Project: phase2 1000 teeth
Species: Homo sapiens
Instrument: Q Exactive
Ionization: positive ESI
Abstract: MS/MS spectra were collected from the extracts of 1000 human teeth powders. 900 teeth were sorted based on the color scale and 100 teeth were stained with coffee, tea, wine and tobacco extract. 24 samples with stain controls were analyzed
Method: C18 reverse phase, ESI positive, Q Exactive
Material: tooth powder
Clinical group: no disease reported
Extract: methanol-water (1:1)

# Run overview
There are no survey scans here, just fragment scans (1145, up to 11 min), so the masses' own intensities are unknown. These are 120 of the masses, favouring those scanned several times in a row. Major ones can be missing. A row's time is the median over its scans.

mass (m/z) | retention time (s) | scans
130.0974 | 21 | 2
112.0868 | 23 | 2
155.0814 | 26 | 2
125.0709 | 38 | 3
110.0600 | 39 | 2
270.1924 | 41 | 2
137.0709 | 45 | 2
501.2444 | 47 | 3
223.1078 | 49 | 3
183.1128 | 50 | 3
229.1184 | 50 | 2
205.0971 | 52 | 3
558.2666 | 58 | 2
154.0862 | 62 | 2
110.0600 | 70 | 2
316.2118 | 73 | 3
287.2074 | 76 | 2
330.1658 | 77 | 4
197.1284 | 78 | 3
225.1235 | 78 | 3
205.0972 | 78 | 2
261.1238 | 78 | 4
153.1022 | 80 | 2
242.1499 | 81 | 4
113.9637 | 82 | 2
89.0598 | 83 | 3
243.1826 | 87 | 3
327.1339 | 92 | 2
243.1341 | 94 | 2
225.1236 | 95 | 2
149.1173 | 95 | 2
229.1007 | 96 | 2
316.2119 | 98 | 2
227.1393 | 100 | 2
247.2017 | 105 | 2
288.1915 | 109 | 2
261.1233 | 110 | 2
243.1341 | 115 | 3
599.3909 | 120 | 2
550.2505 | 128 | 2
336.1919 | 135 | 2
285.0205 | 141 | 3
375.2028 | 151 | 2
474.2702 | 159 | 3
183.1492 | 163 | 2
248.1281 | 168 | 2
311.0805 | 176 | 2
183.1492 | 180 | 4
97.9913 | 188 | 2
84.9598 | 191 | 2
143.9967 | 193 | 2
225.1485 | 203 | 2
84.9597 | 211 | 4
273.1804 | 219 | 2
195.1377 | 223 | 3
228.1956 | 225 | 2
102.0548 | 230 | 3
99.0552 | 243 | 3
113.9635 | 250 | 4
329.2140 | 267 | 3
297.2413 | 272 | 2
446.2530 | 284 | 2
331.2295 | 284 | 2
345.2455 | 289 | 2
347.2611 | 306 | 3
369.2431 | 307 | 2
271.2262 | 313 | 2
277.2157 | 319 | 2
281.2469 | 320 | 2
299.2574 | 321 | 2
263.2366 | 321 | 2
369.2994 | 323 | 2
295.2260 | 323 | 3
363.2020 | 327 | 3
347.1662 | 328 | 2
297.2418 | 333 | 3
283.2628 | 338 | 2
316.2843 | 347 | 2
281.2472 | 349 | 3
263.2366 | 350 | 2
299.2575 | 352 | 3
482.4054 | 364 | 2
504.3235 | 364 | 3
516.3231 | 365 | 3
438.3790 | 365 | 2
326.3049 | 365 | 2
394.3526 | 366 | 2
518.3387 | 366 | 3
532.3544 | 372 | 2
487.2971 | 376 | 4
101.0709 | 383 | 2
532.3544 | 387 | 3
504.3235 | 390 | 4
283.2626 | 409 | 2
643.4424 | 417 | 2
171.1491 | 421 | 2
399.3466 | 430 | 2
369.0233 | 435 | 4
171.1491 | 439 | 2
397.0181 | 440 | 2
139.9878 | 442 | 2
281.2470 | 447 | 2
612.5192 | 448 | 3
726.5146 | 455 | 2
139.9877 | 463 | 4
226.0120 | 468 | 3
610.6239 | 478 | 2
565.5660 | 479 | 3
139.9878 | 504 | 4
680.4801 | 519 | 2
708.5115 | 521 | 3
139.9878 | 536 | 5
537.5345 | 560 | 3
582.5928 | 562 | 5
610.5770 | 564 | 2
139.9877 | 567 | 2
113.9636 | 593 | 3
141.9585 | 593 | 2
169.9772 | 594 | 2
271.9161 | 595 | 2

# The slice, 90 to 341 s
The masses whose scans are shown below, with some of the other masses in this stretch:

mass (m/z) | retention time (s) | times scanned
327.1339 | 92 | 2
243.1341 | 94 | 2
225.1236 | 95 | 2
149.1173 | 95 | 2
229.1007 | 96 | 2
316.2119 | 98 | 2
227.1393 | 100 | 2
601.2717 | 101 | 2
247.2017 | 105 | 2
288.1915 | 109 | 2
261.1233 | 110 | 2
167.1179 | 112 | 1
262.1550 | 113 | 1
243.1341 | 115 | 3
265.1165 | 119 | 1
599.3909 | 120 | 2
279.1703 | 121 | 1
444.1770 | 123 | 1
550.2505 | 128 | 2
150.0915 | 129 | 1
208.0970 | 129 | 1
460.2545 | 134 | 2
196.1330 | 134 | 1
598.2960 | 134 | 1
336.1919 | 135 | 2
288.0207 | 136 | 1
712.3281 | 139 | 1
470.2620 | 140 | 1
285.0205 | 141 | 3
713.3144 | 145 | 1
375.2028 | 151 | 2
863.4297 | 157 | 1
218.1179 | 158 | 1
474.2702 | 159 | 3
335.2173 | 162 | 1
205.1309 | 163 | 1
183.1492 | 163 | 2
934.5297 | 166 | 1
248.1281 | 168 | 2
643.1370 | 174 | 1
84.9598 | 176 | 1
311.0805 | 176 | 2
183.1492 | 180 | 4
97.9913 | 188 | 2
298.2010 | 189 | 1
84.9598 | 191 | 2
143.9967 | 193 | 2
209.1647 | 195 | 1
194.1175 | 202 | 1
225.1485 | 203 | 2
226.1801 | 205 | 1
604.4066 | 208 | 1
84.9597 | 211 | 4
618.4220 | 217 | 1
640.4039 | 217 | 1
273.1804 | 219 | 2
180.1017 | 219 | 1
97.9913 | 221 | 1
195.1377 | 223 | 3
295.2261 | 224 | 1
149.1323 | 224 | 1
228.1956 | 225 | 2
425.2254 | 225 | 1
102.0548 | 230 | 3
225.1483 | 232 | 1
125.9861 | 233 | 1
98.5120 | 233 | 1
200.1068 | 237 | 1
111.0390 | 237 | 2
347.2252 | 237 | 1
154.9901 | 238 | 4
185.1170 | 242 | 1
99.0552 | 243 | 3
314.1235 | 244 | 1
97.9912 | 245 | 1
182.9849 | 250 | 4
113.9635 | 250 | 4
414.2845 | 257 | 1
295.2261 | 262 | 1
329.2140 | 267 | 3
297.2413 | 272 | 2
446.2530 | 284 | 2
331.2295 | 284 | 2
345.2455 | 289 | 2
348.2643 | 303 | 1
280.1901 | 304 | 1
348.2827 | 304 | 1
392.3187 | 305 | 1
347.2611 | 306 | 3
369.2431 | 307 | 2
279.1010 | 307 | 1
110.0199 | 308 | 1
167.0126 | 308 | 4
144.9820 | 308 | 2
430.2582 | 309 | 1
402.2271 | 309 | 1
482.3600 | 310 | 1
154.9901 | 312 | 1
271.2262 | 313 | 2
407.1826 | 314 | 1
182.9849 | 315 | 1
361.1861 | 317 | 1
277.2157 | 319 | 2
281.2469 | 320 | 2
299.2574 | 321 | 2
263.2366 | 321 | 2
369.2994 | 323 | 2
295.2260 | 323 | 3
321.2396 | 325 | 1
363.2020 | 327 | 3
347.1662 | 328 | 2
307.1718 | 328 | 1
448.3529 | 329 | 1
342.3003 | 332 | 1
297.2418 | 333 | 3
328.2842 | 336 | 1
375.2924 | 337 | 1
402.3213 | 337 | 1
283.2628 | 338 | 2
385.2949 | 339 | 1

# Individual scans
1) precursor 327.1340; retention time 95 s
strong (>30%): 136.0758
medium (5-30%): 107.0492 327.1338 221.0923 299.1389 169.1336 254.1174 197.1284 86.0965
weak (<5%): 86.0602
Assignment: The ion is C18H19N2O4+. Likely class: Carboxylic acids and derivatives.
Fragment ions: 327.1338 = C18H19N2O4+ (precursor) | 299.1389 = C17H19N2O3+ loss of CO | 254.1174 = C16H16NO2+ loss of C2H3NO2 | 221.0923 = C11H13N2O3+ | 136.0758 = C8H10NO+ | 107.0492 = C7H7O+ | 86.0965 = C5H12N+ | 86.0602 = C4H8NO+

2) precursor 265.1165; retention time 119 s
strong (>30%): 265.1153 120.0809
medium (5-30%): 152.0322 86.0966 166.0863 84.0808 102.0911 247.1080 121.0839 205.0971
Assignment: Best ion formula, uncertain: C11H18N2NaO4+. A better scan would help confirm this.
Fragment ions: 265.1153 = C11H18N2NaO4+ (precursor) | 205.0971 = C11H13N2O2+ | 166.0863 = C9H12NO2+ loss of C2H6NNaO2 | 152.0322 = C5H7NNaO3+ | 120.0809 = C8H10N+ | 102.0911 = C5H12NO+ | 86.0966 = C5H12N+ | 84.0808 = C5H10N+

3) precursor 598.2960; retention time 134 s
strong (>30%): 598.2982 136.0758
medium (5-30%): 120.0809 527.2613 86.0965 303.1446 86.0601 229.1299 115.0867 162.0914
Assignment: Ranked ion formulas (unconfirmed): C28H44N3O11+ 0.08. By mass alone: 136.0758 C8H10NO+, 120.0809 C8H10N+, 115.0867 C5H11N2O+, 86.0965 C5H12N+, 86.0601 C4H8NO+.

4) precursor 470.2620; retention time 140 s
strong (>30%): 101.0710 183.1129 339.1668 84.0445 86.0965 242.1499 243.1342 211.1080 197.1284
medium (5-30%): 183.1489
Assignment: Ion C21H36N5O7+, likely [M+H]+ of C21H35N5O7; structure open.
Fragment ions: 339.1668 = C15H23N4O5+ | 243.1342 = C11H19N2O4+ | 242.1499 = C11H20N3O3+ | 211.1080 = C10H15N2O3+ | 197.1284 = C10H17N2O2+ | 183.1489 = C10H19N2O+ | 183.1129 = C9H15N2O2+ | 101.0710 = C4H9N2O+ | 86.0965 = C5H12N+ | 84.0445 = C4H6NO+

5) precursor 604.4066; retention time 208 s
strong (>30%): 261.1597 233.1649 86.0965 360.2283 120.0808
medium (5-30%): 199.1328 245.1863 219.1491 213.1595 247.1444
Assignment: Ion C32H54N5O6+, likely [M+H]+ of C32H53N5O6; structure open.
Fragment ions: 360.2283 = C20H30N3O3+ | 261.1597 = C15H21N2O2+ | 247.1444 = C14H19N2O2+ | 245.1863 = C12H25N2O3+ | 233.1649 = C14H21N2O+ | 219.1491 = C13H19N2O+ | 213.1595 = C11H21N2O2+ | 199.1328 = C11H19O3+ | 120.0808 = C8H10N+ | 86.0965 = C5H12N+

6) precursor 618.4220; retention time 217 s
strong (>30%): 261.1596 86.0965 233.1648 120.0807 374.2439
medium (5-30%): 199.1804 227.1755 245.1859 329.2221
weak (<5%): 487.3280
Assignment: Tentatively CC(C)CC(N)C(=O)NC(Cc1ccccc1)C(=O)NC(CC(C)C)C(=O)NC(CC(C)C)C(=O)NC(CC(C)C)C(=O)O or a related isomer (C33H55N5O6, [M+H]+).
Fragment ions: 487.3280 = C27H43N4O4+ | 374.2439 = C21H32N3O3+ | 329.2221 = C20H29N2O2+ | 261.1596 = C15H21N2O2+ | 245.1859 = C12H25N2O3+ | 233.1648 = C14H21N2O+ | 227.1755 = C12H23N2O2+ | 199.1804 = C11H23N2O+ | 120.0807 = C8H10N+ | 86.0965 = C5H12N+

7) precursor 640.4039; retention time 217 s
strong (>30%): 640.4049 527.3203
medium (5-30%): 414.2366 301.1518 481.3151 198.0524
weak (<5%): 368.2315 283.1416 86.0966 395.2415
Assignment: Comes out with scan 6, and together they fit one molecule, C33H55N5O6, as [M+H]+ there and [M+Na]+ here. That would make the ion C33H55N5NaO6+.
Fragment ions: 640.4049 = C33H55N5NaO6+ (precursor) | 198.0524 = C10H9NNaO2+ | 86.0966 = C5H12N+

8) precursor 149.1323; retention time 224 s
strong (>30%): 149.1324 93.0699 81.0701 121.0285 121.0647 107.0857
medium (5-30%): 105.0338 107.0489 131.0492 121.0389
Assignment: The ion is C11H17+. A better scan would help confirm this.

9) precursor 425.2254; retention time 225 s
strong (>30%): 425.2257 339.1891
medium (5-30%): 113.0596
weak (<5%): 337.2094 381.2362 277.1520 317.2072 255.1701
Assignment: Ion C19H34N2NaO7+, likely [M+Na]+ of C19H34N2O7; structure open. Likely class: Carboxylic acids and derivatives.
Structure candidates for C19H34N2O7 [M+Na]+, most likely first: C=C(C)C(=O)OCCOC(=O)NCC(C)(C)CC(C)CCNC(=O)OCCO: 0.11 | C=C(C)C(=O)OCCOC(=O)NCCC(C)CC(C)(C)CNC(=O)OCCO: 0.09 | C=C(C)C(=O)OCCOC(=O)NCC(C)CC(C)(C)CCNC(=O)OCCO (in silico): 0.07 | C=C(C)C(=O)OCCOC(=O)NCCC(C)(C)CC(C)CNC(=O)OCCO (in silico): 0.06 | something else: 0.67
Fragment ions: 425.2257 = C19H34N2NaO7+ (precursor) | 381.2362 = C18H34N2NaO5+ loss of CO2 | 339.1891 = C15H28N2NaO5+ loss of C4H6O2 | 337.2094 = C16H30N2NaO4+ loss of C3H4O3 | 113.0596 = C6H9O2+

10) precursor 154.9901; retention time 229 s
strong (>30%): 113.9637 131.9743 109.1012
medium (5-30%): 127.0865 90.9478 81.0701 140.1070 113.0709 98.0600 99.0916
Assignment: Likely inorganic or metal-containing ion.

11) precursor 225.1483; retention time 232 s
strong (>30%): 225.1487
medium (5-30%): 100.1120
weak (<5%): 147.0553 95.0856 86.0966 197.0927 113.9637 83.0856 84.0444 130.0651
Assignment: By mass alone: 100.1120 C6H14N+, 95.0856 C7H11+, 86.0966 C5H12N+, 83.0856 C6H11+.

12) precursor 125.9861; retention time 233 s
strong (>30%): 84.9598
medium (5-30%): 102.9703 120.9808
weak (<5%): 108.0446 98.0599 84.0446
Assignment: Likely calcium adduct ion: CaC3H4NO2+.

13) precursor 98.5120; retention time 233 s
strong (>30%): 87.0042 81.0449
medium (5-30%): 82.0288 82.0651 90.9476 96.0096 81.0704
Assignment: Unassigned.

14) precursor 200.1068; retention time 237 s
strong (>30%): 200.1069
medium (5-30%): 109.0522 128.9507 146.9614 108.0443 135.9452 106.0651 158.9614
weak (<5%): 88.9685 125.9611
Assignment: Ion C13H14NO+, likely [M+H]+ of C13H13NO; structure open.

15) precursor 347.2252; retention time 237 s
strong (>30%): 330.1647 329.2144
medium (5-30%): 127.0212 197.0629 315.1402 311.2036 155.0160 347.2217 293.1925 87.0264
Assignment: Losses from the precursor: H2O to 329.2144, 2 H2O to 311.2036.

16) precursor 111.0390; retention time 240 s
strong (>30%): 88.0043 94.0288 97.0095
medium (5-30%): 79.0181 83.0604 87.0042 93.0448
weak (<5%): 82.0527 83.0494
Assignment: No confident match or formula.

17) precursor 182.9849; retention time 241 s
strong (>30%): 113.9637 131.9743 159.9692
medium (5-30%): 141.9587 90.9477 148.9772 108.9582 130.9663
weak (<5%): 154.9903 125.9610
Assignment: Likely inorganic or metal-containing ion.

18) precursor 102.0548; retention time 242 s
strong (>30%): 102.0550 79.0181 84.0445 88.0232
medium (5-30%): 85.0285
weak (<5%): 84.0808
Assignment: Ion C4H8NO2+, likely [M+H]+ of C4H7NO2; structure open.

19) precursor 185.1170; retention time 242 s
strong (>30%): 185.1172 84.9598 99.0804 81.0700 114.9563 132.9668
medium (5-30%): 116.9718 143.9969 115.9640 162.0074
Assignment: The ion is C10H17O3+. A better scan would help confirm this. Much of the strong signal is not assigned to this ion.

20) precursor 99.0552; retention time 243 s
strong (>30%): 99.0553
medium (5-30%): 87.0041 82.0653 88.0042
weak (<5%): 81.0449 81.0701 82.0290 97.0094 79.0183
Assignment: Ion C4H7N2O+, likely [M+H]+ of C4H6N2O; structure open.

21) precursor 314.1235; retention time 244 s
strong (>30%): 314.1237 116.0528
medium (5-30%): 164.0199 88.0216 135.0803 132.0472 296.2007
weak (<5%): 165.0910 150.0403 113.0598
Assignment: Best ion formula, uncertain: C14H20NO7+. The call may need more than this one scan.

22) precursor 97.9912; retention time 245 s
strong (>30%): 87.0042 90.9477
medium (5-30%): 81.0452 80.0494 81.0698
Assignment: Unknown.

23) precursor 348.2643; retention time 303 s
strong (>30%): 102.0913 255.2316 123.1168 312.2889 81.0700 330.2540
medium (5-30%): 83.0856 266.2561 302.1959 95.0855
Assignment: Ranked ion formulas (unconfirmed): C20H34N3O2+ 0.89. Top candidate: [M+H]+ of C20H33N3O2. Assuming C20H34N3O2+: fragment formulas: 330.2540 C20H32N3O+, 255.2316 C16H31O2+, 123.1168 C9H15+, 102.0913 C5H12NO+, 95.0855 C7H11+, 83.0856 C6H11+, 81.0700 C6H9+. Losses from the precursor: H2O to 330.2540.

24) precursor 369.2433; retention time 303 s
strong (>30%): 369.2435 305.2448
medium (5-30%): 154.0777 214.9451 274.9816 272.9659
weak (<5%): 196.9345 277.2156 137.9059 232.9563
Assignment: Unknown.

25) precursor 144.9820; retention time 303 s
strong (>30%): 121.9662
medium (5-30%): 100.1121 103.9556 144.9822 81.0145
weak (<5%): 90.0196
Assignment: Likely inorganic or metal-containing ion. A better scan would help confirm this.

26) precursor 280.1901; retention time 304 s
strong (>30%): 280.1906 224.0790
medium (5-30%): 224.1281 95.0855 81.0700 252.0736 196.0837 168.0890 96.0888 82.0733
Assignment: Best ion formula, uncertain: C16H26NO3+. This ion alone may not settle the call.

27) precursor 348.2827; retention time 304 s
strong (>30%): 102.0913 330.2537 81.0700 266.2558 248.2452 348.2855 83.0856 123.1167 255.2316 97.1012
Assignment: By mass alone: 123.1167 C9H15+, 102.0913 C5H12NO+, 97.1012 C7H13+, 83.0856 C6H11+, 81.0700 C6H9+.

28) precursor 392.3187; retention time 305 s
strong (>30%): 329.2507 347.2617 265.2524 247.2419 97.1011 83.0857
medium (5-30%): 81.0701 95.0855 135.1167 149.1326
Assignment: Best ion formula, uncertain: C21H46NO3S+.
Fragment ions: 347.2617 = C19H39O3S+ loss of C2H7N | 329.2507 = C19H37O2S+ | 265.2524 = C18H33O+ | 247.2419 = C18H31+ | 149.1326 = C11H17+ | 135.1167 = C10H15+ | 97.1011 = C7H13+ | 95.0855 = C7H11+ | 83.0857 = C6H11+ | 81.0701 = C6H9+

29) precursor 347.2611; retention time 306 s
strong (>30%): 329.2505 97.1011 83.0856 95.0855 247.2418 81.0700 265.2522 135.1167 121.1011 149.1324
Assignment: Ranked ion formulas (unconfirmed): C19H39O3S+ 0.70. Top candidate: [M+H]+ of C19H38O3S. Assuming C19H39O3S+: assigned product ions: 329.2505 C19H37O2S+, 265.2522 C18H33O+, 247.2418 C18H31+, 149.1324 C11H17+, 135.1167 C10H15+, 121.1011 C9H13+, 97.1011 C7H13+, 95.0855 C7H11+, 83.0856 C6H11+, 81.0700 C6H9+. Losses from the precursor: H2O to 329.2505.

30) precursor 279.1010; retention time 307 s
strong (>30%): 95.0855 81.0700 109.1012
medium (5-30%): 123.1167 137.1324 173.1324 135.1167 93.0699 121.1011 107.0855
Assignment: Best ion formula, uncertain: C18H15O3+.

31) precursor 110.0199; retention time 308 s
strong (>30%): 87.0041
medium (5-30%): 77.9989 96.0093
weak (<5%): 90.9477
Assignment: Likely inorganic or metal-containing ion. A better scan would help confirm this.

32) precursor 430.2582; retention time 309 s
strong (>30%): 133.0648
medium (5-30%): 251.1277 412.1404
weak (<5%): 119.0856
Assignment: Best ion formula, uncertain: C25H36NO5+.
Fragment ions: 251.1277 = C14H19O4+ | 133.0648 = C9H9O+ | 119.0856 = C9H11+

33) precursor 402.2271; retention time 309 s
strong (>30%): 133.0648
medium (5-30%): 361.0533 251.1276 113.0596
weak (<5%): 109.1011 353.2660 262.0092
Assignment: Ion C23H32NO5+, likely [M+NH4]+ of C23H28O5; structure open. Likely class: Benzene and substituted derivatives.
Fragment ions: 251.1276 = C14H19O4+ | 133.0648 = C9H9O+ | 113.0596 = C6H9O2+

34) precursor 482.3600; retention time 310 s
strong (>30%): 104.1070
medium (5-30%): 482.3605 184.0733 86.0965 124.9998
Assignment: Likely the lipid LPC O-16:0 (C24H52NO6P, [M+H]+).
Fragment ions: 482.3605 = C24H53NO6P+ (precursor) | 184.0733 = C5H15NO4P+ | 124.9998 = C2H6O4P+ | 104.1070 = C5H14NO+ | 86.0965 = C5H12N+

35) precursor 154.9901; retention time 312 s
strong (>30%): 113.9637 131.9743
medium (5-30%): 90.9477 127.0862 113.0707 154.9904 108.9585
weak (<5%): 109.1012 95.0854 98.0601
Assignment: Likely inorganic or metal-containing ion.

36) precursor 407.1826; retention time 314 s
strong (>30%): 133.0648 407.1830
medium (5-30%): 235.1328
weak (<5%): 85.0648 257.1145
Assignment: Comes out with scan 33, and the two masses fit one molecule, C23H28O5, as [M+NH4]+ there and [M+Na]+ here. So this ion is probably C23H28NaO5+.
Fragment ions: 407.1830 = C23H28NaO5+ (precursor) | 235.1328 = C14H19O3+ | 133.0648 = C9H9O+

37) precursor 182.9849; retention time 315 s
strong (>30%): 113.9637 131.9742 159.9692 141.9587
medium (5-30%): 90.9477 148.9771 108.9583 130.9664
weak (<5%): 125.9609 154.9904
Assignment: Likely inorganic or metal-containing ion.

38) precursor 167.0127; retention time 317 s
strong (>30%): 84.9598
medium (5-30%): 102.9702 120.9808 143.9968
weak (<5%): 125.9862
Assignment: Likely inorganic or metal-containing ion.

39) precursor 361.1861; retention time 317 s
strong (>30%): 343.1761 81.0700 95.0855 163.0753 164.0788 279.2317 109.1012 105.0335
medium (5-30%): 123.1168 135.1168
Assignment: Ranked ion formulas (unconfirmed): C18H25N4O4+ 0.77. Top candidate: [M+H]+ of C18H24N4O4. Assuming C18H25N4O4+: assigned product ions: 343.1761 C18H23N4O3+, 163.0753 C10H11O2+, 135.1168 C10H15+, 123.1168 C9H15+, 109.1012 C8H13+, 105.0335 C7H5O+, 95.0855 C7H11+, 81.0700 C6H9+. Losses from the precursor: H2O to 343.1761.

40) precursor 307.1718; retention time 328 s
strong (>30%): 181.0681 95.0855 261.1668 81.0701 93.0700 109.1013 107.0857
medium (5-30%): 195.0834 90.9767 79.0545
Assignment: The ion is C18H27O2S+.
Fragment ions: 261.1668 = C17H25S+ loss of CH2O2 | 195.0834 = C11H15OS+ | 181.0681 = C10H13OS+ | 109.1013 = C8H13+ | 107.0857 = C8H11+ | 95.0855 = C7H11+ | 93.0700 = C7H9+ | 81.0701 = C6H9+ | 79.0545 = C6H7+

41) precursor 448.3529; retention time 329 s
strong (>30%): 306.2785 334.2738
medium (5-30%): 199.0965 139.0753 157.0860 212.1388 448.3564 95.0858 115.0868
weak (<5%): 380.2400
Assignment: Ranked ion formulas (unconfirmed): C26H46N3O3+ 0.85. Top candidate: [M+H]+ of C26H45N3O3. Assuming C26H46N3O3+: assigned ions: 334.2738 C21H36NO2+, 306.2785 C20H36NO+, 212.1388 C10H18N3O2+, 157.0860 C8H13O3+, 139.0753 C8H11O2+, 115.0868 C5H11N2O+, 95.0858 C7H11+.

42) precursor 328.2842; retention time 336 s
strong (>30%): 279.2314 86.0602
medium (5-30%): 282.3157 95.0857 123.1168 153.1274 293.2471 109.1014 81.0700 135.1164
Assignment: The ion is C19H38NO3+. Likely class: Fatty Acyls.
Fragment ions: 293.2471 = C19H33O2+ loss of H2O + NH3 | 279.2314 = C18H31O2+ | 153.1274 = C10H17O+ | 135.1164 = C10H15+ | 123.1168 = C9H15+ | 109.1014 = C8H13+ | 95.0857 = C7H11+ | 81.0700 = C6H9+

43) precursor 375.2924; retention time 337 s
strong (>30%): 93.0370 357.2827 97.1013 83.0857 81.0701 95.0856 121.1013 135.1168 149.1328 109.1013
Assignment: Best formula C21H42O3S as [M+H]+; not identified further.
Fragment ions: 357.2827 = C21H41O2S+ loss of H2O | 149.1328 = C11H17+ | 135.1168 = C10H15+ | 121.1013 = C9H13+ | 109.1013 = C8H13+ | 97.1013 = C7H13+ | 95.0856 = C7H11+ | 93.0370 = C3H9OS+ | 83.0857 = C6H11+ | 81.0701 = C6H9+

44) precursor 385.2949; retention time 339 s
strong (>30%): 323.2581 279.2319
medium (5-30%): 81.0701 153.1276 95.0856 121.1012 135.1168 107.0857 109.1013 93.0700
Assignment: Ion C22H41O5+, likely [M+H]+ of C22H40O5; structure open.
Structure candidates for C22H40O5 [M+H]+, most likely first: CCCCCCCC=CC(=O)CCCCCCCC(=O)OCCOCCO (in silico): 0.09 | CCCCCC=CCC1OC1CCCCCCCC(=O)OCCOCCO (in silico): 0.04 | something else: 0.87
Fragment ions: 323.2581 = C20H35O3+ loss of C2H6O2 | 279.2319 = C18H31O2+ | 153.1276 = C10H17O+ | 135.1168 = C10H15+ | 121.1012 = C9H13+ | 109.1013 = C8H13+ | 107.0857 = C8H11+ | 95.0856 = C7H11+ | 93.0700 = C7H9+ | 81.0701 = C6H9+

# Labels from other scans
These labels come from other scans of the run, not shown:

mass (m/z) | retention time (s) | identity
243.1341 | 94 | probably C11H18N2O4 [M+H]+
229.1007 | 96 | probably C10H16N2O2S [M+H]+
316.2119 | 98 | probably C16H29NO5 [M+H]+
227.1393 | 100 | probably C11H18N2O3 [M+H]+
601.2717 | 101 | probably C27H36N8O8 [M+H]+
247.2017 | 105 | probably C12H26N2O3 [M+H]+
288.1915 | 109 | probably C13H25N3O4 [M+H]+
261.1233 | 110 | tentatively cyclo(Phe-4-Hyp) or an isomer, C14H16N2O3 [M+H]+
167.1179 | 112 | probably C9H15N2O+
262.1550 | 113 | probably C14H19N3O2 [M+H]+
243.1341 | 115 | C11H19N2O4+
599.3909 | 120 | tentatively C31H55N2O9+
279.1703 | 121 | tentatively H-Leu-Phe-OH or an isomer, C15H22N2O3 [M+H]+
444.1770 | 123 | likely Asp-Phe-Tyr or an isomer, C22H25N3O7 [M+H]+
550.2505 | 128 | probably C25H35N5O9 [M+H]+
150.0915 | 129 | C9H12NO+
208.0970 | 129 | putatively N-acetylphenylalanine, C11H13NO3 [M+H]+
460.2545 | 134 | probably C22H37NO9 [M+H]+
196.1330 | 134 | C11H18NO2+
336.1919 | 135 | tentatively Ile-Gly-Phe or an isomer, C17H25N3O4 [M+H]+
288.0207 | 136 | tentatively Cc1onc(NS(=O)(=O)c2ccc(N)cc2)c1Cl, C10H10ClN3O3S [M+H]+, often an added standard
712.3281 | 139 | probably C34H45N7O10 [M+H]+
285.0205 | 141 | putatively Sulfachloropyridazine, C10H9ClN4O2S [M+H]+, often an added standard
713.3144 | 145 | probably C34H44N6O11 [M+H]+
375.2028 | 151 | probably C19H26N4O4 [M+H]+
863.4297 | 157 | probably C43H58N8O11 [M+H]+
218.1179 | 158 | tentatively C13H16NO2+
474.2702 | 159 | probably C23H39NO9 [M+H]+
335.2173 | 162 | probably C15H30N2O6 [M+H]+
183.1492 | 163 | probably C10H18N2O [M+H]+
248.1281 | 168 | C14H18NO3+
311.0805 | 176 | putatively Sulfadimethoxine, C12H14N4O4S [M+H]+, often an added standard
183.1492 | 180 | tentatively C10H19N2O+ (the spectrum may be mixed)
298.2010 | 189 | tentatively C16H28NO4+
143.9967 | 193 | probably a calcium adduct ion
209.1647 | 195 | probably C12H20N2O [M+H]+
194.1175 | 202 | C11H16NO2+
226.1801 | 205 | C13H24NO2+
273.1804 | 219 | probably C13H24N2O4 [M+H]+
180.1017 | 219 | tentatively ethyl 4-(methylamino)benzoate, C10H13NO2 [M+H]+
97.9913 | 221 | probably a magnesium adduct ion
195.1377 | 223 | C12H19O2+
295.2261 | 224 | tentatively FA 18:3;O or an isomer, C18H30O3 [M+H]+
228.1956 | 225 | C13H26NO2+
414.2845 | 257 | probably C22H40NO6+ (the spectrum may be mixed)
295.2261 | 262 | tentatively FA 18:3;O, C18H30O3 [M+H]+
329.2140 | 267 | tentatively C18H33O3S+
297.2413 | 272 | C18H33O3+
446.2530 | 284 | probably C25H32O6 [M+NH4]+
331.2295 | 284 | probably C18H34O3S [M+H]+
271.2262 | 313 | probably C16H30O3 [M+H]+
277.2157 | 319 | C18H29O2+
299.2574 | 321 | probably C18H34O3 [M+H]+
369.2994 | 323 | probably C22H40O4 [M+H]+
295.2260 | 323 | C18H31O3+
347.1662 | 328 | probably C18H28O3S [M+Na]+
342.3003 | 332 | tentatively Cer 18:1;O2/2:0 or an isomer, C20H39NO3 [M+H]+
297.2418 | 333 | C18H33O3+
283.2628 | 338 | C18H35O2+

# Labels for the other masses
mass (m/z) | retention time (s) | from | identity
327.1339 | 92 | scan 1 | C18H19N2O4+
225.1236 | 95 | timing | probably [M+H-H2O]+ of the molecule that gives 243.1341 (C11H18N2O4)
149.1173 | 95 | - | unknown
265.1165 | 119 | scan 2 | tentatively C11H18N2NaO4+
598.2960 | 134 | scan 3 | unknown
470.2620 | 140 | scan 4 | probably C21H35N5O7 [M+H]+
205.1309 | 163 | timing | probably [M+Na]+ of the molecule that gives 183.1492 (C10H18N2O)
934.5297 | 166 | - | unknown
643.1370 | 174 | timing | probably [2M+Na]+ of the molecule that gives 311.0805 (putatively Sulfadimethoxine), often an added standard
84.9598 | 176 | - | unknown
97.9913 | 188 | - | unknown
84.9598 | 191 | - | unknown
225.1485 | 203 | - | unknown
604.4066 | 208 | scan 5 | probably C32H53N5O6 [M+H]+
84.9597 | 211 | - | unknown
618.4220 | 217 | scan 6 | tentatively CC(C)CC(N)C(=O)NC(Cc1ccccc1)C(=O)NC(CC(C)C)C(=O)NC(CC(C)C)C(=O)NC(CC(C)C)C(=O)O or an isomer, C33H55N5O6 [M+H]+
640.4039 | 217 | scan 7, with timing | probably [M+Na]+ of the molecule that gives 618.4220 (C33H55N5O6)
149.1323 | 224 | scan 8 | probably C11H17+
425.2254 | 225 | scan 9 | probably C19H34N2O7 [M+Na]+
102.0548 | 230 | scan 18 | probably C4H7NO2 [M+H]+
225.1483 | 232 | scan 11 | unknown
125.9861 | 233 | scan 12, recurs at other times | probably a calcium adduct ion (perhaps background, or a peak's tail)
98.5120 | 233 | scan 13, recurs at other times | unknown (perhaps background, or a peak's tail)
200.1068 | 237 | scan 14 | probably C13H13NO [M+H]+
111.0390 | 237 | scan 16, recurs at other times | unknown (perhaps background, or a peak's tail)
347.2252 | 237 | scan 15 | unknown
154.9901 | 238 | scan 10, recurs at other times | probably an inorganic or metal-containing ion (perhaps background, or a peak's tail)
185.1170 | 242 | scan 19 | probably C10H17O3+ (the spectrum may be mixed)
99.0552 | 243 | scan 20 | probably C4H6N2O [M+H]+
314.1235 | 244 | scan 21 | tentatively C14H20NO7+
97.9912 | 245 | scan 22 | unknown
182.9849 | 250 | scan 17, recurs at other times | probably an inorganic or metal-containing ion (perhaps background, or a peak's tail)
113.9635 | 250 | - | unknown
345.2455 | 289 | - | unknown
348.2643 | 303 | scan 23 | unknown
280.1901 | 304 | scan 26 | tentatively C16H26NO3+
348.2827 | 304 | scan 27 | unknown
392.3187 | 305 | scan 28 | tentatively C21H46NO3S+
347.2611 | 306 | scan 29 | unknown
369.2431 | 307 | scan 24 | unknown
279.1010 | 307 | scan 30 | tentatively C18H15O3+
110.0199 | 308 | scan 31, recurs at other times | probably an inorganic or metal-containing ion (perhaps background, or a peak's tail)
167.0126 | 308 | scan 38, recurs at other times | probably an inorganic or metal-containing ion (perhaps background, or a peak's tail)
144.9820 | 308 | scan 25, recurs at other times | probably an inorganic or metal-containing ion (perhaps background, or a peak's tail)
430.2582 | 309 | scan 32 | tentatively C25H36NO5+
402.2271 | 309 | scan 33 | probably C23H28O5 [M+NH4]+
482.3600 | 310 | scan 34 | likely LPC O-16:0, C24H52NO6P [M+H]+
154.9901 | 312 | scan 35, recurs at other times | probably an inorganic or metal-containing ion (perhaps background, or a peak's tail)
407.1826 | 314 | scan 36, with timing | probably [M+Na]+ of the molecule that gives 402.2271 (C23H28O5)
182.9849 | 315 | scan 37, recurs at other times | probably an inorganic or metal-containing ion (perhaps background, or a peak's tail)
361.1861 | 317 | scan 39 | unknown
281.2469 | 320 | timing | probably [M+H-H2O]+ of the molecule that gives 299.2574 (C18H34O3)
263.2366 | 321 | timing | probably [M+H-2H2O]+ of the molecule that gives 299.2574 (C18H34O3)
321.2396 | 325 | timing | probably [M+Na]+ of the molecule that gives 299.2574 (C18H34O3)
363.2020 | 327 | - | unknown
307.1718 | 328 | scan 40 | C18H27O2S+
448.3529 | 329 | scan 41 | unknown
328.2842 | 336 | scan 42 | C19H38NO3+
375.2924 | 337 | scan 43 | probably C21H42O3S [M+H]+
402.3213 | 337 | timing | probably [M+NH4]+ of the molecule that gives 385.2949 (C22H40O5)
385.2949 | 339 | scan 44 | probably C22H40O5 [M+H]+

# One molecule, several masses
- At 94 s, 2 masses probably come from one molecule, C11H18N2O4: 243.1341 [M+H]+ and 225.1236 [M+H-H2O]+.
- At 163 s, 2 masses probably come from one molecule, C10H18N2O: 183.1492 [M+H]+ and 205.1309 [M+Na]+.
- At 176 s, 2 masses probably come from one molecule, putatively Sulfadimethoxine (C12H14N4O4S), often an added standard: 311.0805 [M+H]+ and 643.1370 [2M+Na]+.
- At 217 s, 2 masses probably come from one molecule, tentatively CC(C)CC(N)C(=O)NC(Cc1ccccc1)C(=O)NC(CC(C)C)C(=O)NC(CC(C)C)C(=O)NC(CC(C)C)C(=O)O or an isomer (C33H55N5O6): 618.4220 [M+H]+ and 640.4039 [M+Na]+.
- At 309 s, 2 masses probably come from one molecule, C23H28O5: 402.2271 [M+NH4]+ and 407.1826 [M+Na]+.
- At 321 s, 4 masses probably come from one molecule, C18H34O3: 299.2574 [M+H]+, 321.2396 [M+Na]+, 281.2469 [M+H-H2O]+ and 263.2366 [M+H-2H2O]+.
- At 339 s, 2 masses probably come from one molecule, C22H40O5: 385.2949 [M+H]+ and 402.3213 [M+NH4]+.